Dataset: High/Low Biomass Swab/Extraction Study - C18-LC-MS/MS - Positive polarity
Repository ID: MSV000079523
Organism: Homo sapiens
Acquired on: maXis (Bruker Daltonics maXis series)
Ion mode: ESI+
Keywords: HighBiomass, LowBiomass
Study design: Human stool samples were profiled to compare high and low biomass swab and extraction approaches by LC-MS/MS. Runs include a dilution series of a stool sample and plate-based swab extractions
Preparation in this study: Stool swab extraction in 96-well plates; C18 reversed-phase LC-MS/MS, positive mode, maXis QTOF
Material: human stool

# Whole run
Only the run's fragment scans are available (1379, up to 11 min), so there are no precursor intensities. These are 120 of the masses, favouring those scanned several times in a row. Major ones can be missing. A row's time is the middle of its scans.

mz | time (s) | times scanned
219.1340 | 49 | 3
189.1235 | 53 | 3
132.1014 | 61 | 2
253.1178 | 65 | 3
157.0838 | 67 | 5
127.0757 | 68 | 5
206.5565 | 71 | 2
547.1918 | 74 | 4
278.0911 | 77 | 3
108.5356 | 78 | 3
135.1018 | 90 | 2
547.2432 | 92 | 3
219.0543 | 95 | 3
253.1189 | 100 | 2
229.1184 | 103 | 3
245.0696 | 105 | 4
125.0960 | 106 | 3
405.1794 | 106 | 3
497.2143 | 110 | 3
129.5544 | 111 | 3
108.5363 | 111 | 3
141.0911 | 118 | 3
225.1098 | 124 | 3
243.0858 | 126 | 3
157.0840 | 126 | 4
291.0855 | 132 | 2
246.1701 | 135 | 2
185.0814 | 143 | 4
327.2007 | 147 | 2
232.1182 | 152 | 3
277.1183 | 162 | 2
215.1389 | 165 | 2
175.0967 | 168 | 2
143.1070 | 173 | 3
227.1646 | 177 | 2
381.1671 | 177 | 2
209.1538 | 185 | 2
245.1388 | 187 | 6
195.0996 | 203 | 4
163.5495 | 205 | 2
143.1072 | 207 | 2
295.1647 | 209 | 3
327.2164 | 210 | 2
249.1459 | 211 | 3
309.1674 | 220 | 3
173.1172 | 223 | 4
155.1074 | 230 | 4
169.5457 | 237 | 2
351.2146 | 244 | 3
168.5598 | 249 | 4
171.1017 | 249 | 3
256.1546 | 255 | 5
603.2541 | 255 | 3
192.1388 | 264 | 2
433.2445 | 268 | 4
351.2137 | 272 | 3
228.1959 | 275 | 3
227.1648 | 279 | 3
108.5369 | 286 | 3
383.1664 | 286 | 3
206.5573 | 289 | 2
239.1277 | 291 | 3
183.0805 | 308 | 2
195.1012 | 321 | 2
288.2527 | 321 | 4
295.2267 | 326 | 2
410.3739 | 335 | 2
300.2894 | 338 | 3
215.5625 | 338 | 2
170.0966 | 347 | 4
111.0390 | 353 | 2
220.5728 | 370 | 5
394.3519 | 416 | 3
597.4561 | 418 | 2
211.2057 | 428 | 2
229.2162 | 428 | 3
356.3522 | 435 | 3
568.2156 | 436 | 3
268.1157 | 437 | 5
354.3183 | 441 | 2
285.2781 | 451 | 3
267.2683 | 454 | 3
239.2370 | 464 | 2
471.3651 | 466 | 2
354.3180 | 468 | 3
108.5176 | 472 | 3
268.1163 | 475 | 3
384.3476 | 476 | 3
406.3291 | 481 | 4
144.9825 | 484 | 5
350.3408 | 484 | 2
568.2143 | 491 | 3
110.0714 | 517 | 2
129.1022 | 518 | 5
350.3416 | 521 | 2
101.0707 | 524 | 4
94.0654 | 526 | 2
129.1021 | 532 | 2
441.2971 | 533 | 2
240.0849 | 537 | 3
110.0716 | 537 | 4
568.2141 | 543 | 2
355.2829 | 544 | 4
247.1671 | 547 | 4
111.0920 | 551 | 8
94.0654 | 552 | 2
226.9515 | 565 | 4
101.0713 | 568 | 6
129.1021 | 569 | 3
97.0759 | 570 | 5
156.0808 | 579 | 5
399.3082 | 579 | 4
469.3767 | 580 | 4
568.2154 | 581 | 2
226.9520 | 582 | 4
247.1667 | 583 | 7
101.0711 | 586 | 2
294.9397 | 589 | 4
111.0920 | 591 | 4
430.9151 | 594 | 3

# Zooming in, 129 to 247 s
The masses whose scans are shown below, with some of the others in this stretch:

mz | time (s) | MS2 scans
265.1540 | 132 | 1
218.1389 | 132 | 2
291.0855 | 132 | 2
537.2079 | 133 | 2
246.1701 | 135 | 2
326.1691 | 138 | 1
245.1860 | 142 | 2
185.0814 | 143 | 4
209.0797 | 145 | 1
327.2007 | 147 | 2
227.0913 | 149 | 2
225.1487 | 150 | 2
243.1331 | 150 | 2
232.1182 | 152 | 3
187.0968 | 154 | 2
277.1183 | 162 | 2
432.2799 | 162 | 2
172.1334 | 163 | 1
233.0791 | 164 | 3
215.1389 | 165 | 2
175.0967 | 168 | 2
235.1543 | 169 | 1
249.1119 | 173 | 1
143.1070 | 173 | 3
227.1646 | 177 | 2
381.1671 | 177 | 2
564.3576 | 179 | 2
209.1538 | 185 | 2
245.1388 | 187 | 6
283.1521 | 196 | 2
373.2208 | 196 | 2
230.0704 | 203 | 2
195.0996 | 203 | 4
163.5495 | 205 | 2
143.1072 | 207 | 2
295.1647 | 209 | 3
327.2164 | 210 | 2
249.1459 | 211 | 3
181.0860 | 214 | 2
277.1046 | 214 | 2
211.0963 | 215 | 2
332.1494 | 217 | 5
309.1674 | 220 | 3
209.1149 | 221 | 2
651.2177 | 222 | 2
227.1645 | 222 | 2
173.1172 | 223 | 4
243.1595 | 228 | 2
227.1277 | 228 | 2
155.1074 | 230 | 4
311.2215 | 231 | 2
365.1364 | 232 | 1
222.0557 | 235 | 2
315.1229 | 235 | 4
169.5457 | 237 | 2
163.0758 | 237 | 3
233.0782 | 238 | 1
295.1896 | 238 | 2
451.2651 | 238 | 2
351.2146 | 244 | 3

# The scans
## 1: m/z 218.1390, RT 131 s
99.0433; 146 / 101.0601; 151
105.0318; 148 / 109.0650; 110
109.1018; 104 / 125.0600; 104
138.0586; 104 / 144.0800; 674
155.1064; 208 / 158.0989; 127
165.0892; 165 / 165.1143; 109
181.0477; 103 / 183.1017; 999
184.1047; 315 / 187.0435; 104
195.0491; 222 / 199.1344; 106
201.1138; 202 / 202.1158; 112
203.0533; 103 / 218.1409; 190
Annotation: The ion is C10H20NO4+.

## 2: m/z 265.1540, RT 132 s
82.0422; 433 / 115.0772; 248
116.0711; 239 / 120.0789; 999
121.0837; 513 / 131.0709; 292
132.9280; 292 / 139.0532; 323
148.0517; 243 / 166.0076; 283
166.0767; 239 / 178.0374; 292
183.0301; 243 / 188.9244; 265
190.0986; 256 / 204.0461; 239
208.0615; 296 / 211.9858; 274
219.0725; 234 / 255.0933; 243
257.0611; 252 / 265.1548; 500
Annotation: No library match. No formula scored well. Low-mass fragments fit 116.0711 C5H10NO2+.

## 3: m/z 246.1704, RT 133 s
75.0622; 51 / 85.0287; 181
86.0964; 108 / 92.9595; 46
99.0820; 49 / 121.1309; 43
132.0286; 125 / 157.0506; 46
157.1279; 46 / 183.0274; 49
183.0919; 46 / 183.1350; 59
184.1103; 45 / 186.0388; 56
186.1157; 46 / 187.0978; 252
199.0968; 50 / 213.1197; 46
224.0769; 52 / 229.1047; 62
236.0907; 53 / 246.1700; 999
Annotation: Tentative composition C12H24NO4+.

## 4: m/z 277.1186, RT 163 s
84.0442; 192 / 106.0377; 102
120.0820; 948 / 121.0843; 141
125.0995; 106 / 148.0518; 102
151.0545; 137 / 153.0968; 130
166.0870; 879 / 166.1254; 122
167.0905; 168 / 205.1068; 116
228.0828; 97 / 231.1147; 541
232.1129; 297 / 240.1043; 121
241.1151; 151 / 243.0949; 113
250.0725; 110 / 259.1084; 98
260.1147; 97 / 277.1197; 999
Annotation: Ion C14H17N2O4+, likely [M+H]+ of C14H16N2O4; structure open. Likely class: Carboxylic acids and derivatives.
Assigned peaks: 277.1197 = precursor; 259.1084 = C14H15N2O3+ (H2O lost); 231.1147 = C13H15N2O2+ (CH2O2 lost); 166.0870 = C9H12NO2+; 151.0545 = C12H7+; 120.0820 = C8H10N+; 84.0442 = C4H6NO+

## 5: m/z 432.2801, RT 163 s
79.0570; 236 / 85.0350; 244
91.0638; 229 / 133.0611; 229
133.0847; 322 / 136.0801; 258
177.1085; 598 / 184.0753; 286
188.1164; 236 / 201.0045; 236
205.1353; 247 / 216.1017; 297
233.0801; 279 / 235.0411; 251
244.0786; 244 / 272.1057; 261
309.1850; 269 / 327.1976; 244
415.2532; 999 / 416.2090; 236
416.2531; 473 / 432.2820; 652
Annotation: The ion is C18H42NO10+. A better scan would help confirm this. Much of the strong signal is not assigned to this ion.

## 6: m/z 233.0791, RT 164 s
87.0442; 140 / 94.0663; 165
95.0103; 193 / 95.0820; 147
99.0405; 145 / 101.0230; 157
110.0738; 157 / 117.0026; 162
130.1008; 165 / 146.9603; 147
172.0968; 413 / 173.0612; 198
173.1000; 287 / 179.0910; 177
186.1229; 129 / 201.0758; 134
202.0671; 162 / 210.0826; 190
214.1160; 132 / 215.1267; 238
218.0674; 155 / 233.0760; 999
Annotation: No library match. No formula scored well. Low-mass fragments fit 94.0663 C6H8N+, 87.0442 C4H7O2+.

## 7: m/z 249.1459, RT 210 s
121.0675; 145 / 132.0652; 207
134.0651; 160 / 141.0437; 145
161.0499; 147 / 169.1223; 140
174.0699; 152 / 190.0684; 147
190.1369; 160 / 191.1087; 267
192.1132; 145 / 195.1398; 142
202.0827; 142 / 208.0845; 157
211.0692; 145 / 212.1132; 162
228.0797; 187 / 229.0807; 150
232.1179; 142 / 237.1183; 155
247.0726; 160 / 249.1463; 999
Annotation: Tentative composition C13H22NaO3+. Another ion of the same compound would help confirm this. Much of the strong signal is not assigned to this ion.

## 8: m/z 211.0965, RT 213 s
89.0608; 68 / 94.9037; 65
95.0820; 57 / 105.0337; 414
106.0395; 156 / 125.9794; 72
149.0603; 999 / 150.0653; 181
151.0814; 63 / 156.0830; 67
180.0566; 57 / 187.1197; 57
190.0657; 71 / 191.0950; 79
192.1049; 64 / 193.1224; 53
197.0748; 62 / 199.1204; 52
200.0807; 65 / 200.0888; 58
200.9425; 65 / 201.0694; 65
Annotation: Ion C11H15O4+, likely [M+H]+ of C11H14O4; structure open.
Assigned peaks: 149.0603 = C9H9O2+ (C2H6O2 lost); 105.0337 = C7H5O+; 89.0608 = C4H9O2+
Possible structures for C11H14O4 [M+H]+ (probability): 2-(2-Hydroxyethoxy)ethyl benzoate, O=C(OCCOCCO)c1ccccc1 0.10; not listed 0.90

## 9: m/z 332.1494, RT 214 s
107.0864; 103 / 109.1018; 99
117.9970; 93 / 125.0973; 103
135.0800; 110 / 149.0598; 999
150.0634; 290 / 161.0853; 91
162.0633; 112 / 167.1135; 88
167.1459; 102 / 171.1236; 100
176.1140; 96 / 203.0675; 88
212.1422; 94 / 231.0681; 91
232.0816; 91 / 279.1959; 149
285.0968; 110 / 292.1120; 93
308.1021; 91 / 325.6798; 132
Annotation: Tentative composition C18H22NO5+.
Assigned peaks: 212.1422 = C15H18N+; 149.0598 = C9H9O2+; 135.0800 = C9H11O+; 125.0973 = C8H13O+; 109.1018 = C8H13+; 107.0864 = C8H11+

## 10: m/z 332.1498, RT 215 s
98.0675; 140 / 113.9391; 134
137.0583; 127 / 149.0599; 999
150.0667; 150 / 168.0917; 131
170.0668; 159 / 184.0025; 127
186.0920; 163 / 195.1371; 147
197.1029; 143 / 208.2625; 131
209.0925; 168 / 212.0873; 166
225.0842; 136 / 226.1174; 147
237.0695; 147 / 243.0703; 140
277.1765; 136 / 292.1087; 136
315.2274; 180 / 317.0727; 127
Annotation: Tentative composition C18H22NO5+. Much of the strong signal is not assigned to this ion.

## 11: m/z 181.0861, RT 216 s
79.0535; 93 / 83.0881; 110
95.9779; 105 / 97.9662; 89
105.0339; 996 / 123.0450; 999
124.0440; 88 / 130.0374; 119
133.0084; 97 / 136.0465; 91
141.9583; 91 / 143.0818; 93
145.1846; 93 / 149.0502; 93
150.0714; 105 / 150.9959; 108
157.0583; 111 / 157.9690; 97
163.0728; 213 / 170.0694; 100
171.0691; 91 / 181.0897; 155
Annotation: Ion C10H13O3+, likely [M+H]+ of C10H12O3; structure open.
Assigned peaks: 123.0450 = C7H7O2+ (C3H6O lost); 105.0339 = C7H5O+ (C3H8O2 lost); 79.0535 = C6H7+
Possible structures for C10H12O3 [M+H]+ (probability): 2-hydroxypropyl benzoate, CC(O)COC(=O)c1ccccc1 0.38; 1-hydroxypropan-2-yl benzoate, CC(CO)OC(=O)c1ccccc1 0.13; 3-hydroxypropyl benzoate, O=C(OCCCO)c1ccccc1 0.05; not listed 0.44

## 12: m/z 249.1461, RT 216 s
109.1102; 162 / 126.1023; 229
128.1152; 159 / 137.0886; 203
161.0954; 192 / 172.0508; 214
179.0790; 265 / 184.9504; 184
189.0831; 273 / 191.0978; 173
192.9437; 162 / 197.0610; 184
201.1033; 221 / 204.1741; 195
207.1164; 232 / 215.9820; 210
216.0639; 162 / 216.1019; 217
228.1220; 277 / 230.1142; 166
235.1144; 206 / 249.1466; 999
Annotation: Tentative composition C13H22NaO3+. Another ion of the same compound would help confirm this. Much of the strong signal is not assigned to this ion.

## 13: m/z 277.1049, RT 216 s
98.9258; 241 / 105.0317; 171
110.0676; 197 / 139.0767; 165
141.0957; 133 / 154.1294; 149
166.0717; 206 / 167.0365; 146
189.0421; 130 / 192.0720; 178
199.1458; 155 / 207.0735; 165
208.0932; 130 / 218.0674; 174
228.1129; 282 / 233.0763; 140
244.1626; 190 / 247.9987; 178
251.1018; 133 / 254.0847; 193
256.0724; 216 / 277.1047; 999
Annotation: Tentative composition C13H18NaO5+. Another ion of the same compound would help confirm this.

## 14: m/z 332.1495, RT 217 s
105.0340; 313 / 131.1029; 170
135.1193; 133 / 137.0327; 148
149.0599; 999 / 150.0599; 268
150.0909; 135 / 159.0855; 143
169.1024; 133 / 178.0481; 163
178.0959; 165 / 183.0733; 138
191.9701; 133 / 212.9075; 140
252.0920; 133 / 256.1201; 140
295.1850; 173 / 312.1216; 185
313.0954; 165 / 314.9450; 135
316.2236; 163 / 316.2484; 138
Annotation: Tentative composition C18H22NO5+. Much of the strong signal is not assigned to this ion.

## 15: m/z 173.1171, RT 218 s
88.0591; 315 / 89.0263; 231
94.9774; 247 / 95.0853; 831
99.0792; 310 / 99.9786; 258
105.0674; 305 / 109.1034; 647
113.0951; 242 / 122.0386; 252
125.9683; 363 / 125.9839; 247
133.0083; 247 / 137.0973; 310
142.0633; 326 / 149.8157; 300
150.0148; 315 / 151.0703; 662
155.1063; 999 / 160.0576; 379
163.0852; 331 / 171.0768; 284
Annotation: Tentative composition C9H17O3+. Much of the strong signal is not assigned to this ion.

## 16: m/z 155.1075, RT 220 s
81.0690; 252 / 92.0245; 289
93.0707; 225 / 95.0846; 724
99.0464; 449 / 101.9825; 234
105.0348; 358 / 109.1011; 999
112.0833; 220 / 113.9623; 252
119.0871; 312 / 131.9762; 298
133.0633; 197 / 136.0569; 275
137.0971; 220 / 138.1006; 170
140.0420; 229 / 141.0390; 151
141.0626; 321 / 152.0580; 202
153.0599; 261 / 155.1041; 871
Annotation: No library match. No formula scored well. Precursor loses H2O to 137.0971, 2 H2O to 119.0871, CH2O2 to 109.1011. Low-mass fragments fit 93.0707 C7H9+.

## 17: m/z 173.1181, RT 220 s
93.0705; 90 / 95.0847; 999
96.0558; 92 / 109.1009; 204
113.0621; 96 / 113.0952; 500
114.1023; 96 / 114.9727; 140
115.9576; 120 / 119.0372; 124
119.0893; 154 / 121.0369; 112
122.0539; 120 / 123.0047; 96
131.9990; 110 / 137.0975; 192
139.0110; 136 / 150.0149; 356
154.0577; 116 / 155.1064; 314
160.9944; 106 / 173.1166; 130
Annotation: Ion C9H17O3+, likely [M+H]+ of C9H16O3; structure open.
Assigned peaks: 173.1166 = precursor; 155.1064 = C9H15O2+ (H2O lost); 137.0975 = C9H13O+ (2 H2O lost); 113.0952 = C7H13O+ (C2H4O2 lost); 109.1009 = C8H13+ (CH2O2 + H2O lost); 95.0847 = C7H11+ (C2H6O3 lost); 93.0705 = C7H9+
Possible structures for C9H16O3 [M+H]+ (probability): 3-(2,2-dimethylcyclopropyl)-3-hydroxybutanoic acid, CC1(C)CC1C(C)(O)CC(=O)O 0.10; 6-tert-butyl-4-hydroxyoxan-2-one, CC(C)(C)C1CC(O)CC(=O)O1 0.07; Prelactone B, CC(C)C1OC(=O)CC(O)C1C 0.06; not listed 0.77

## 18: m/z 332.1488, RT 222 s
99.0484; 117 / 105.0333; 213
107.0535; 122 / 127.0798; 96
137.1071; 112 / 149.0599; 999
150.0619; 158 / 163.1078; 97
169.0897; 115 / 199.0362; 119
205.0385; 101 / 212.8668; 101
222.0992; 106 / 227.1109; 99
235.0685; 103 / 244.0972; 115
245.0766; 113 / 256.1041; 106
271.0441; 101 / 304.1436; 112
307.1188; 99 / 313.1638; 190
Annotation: Tentative composition C18H22NO5+.

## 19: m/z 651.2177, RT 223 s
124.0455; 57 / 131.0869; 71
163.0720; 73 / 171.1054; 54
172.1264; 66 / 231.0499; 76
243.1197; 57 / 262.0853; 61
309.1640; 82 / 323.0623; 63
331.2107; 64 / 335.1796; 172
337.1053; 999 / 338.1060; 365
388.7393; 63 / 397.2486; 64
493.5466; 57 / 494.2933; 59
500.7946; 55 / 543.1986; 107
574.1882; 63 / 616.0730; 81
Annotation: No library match. Tentative formulas, best first: C31H36N2NaO12+, score 0.10.

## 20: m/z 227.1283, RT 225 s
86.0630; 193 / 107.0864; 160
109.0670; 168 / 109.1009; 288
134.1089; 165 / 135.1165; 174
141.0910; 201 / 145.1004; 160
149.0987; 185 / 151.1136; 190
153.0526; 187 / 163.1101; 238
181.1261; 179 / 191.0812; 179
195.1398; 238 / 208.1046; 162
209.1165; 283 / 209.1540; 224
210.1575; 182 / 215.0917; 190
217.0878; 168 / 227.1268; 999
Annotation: The ion is C12H19O4+. Much of the strong signal is not assigned to this ion.

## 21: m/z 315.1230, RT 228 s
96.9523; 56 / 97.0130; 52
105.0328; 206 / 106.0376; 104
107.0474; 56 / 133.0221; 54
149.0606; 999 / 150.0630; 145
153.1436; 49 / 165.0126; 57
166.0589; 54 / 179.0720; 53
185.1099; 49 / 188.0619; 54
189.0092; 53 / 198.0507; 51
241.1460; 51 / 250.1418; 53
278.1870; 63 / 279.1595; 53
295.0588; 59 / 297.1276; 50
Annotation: [M+H]+ of C18H18O5; a weak lead is Diethylene glycol dibenzoate, O=C(OCCOCCOC(=O)c1ccccc1)c1ccccc1 or something close to it.
Assigned peaks: 179.0720 = C10H11O3+; 149.0606 = C9H9O2+; 105.0328 = C7H5O+
Possible structures for C18H18O5 [M+H]+ (probability): Diethylene glycol dibenzoate, O=C(OCCOCCOC(=O)c1ccccc1)c1ccccc1 0.43; not listed 0.57

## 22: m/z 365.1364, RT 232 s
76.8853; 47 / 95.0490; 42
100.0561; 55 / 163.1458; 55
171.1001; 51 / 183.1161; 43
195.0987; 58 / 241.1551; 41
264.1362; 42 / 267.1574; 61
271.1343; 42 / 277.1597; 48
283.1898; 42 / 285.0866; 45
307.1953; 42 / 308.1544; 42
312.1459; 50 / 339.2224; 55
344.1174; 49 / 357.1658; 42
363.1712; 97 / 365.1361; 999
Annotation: The ion is C20H22NaO5+. Another ion of the same compound would help confirm this.

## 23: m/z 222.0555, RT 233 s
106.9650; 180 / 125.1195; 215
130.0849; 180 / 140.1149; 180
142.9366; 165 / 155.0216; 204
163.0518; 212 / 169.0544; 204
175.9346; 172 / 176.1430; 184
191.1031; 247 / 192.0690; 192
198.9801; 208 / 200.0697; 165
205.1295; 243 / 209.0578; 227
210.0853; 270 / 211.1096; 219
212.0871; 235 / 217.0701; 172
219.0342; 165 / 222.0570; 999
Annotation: The ion is C9H13NNaO2S+. Another ion of the same compound would help confirm this. Much of the strong signal is not assigned to this ion.

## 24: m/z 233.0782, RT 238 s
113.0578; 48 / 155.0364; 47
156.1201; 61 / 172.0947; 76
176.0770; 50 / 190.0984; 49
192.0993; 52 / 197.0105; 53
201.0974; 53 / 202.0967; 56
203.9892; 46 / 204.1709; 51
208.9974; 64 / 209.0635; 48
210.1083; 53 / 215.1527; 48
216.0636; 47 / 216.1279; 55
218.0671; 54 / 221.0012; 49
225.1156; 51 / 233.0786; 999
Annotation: Tentative composition C11H14NaO4+. Another ion of the same compound would help confirm this.

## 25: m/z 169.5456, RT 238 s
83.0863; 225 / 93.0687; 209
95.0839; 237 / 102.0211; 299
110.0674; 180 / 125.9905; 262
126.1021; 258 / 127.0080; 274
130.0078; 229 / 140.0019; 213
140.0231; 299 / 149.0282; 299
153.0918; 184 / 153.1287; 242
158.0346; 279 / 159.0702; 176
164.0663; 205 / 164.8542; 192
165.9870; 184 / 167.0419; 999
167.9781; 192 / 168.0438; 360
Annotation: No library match. No formula scored well.

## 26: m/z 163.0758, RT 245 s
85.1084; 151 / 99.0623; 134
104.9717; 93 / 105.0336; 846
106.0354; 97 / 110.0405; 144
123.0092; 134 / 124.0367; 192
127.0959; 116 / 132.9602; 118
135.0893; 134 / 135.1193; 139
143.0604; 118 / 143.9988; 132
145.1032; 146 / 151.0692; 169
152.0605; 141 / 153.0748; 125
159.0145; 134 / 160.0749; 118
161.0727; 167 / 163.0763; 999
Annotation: Tentative composition C10H11O2+. Possibly formed in the source. Much of the strong signal is not assigned to this ion.

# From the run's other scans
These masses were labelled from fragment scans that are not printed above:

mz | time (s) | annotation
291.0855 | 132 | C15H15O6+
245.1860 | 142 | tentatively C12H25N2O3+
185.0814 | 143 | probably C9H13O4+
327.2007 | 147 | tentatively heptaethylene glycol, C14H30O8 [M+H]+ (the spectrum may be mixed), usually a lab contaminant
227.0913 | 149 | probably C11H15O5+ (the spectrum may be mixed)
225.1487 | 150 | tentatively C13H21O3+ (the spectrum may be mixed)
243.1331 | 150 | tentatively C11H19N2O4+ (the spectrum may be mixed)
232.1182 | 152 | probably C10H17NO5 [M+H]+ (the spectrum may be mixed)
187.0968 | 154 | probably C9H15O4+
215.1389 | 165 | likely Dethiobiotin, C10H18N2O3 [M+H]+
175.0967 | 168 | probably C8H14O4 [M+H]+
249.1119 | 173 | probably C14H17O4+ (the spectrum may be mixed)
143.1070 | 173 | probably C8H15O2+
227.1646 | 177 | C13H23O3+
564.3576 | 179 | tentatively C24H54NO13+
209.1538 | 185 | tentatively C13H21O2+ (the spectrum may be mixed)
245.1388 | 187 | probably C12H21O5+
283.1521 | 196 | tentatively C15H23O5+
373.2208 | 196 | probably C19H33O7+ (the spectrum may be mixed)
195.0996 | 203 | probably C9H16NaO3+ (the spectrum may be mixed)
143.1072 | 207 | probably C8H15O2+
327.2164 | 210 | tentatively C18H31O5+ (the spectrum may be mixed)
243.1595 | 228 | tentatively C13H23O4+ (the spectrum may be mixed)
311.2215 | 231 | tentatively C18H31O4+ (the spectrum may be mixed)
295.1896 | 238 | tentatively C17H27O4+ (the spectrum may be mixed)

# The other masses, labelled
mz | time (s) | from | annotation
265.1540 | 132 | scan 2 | unassigned
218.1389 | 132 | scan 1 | probably C10H20NO4+
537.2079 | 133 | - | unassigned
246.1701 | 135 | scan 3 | tentatively C12H24NO4+
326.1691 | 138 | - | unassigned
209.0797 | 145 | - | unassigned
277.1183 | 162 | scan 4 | probably C14H16N2O4 [M+H]+
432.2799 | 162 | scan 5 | probably C18H42NO10+ (the spectrum may be mixed)
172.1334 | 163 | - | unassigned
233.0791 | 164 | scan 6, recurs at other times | unassigned (perhaps background, or a peak's tail)
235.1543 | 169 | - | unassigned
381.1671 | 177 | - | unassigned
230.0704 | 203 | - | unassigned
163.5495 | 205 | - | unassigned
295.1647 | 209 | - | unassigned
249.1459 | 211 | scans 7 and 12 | tentatively C13H22NaO3+ (the spectrum may be mixed)
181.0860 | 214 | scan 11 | probably C10H12O3 [M+H]+
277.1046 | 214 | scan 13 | tentatively C13H18NaO5+
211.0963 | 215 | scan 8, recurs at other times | probably C11H14O4 [M+H]+ (perhaps background, or a peak's tail)
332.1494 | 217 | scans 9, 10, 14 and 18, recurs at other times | tentatively C18H22NO5+ (perhaps background, or a peak's tail)
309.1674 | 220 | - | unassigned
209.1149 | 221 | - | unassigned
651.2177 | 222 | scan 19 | unassigned
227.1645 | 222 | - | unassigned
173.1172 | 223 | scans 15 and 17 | probably C9H16O3 [M+H]+
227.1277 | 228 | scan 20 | probably C12H19O4+ (the spectrum may be mixed)
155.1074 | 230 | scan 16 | unassigned
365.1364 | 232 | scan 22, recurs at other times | probably C20H22NaO5+ (perhaps background, or a peak's tail)
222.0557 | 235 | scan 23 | probably C9H13NNaO2S+ (the spectrum may be mixed)
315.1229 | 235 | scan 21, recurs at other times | tentatively Diethylene glycol dibenzoate or an isomer, C18H18O5 [M+H]+, usually a lab contaminant (perhaps background, or a peak's tail)
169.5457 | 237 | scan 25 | unassigned
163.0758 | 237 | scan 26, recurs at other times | tentatively C10H11O2+ (the spectrum may be mixed) (perhaps background, or a peak's tail)
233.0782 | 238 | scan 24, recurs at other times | tentatively C11H14NaO4+ (perhaps background, or a peak's tail)
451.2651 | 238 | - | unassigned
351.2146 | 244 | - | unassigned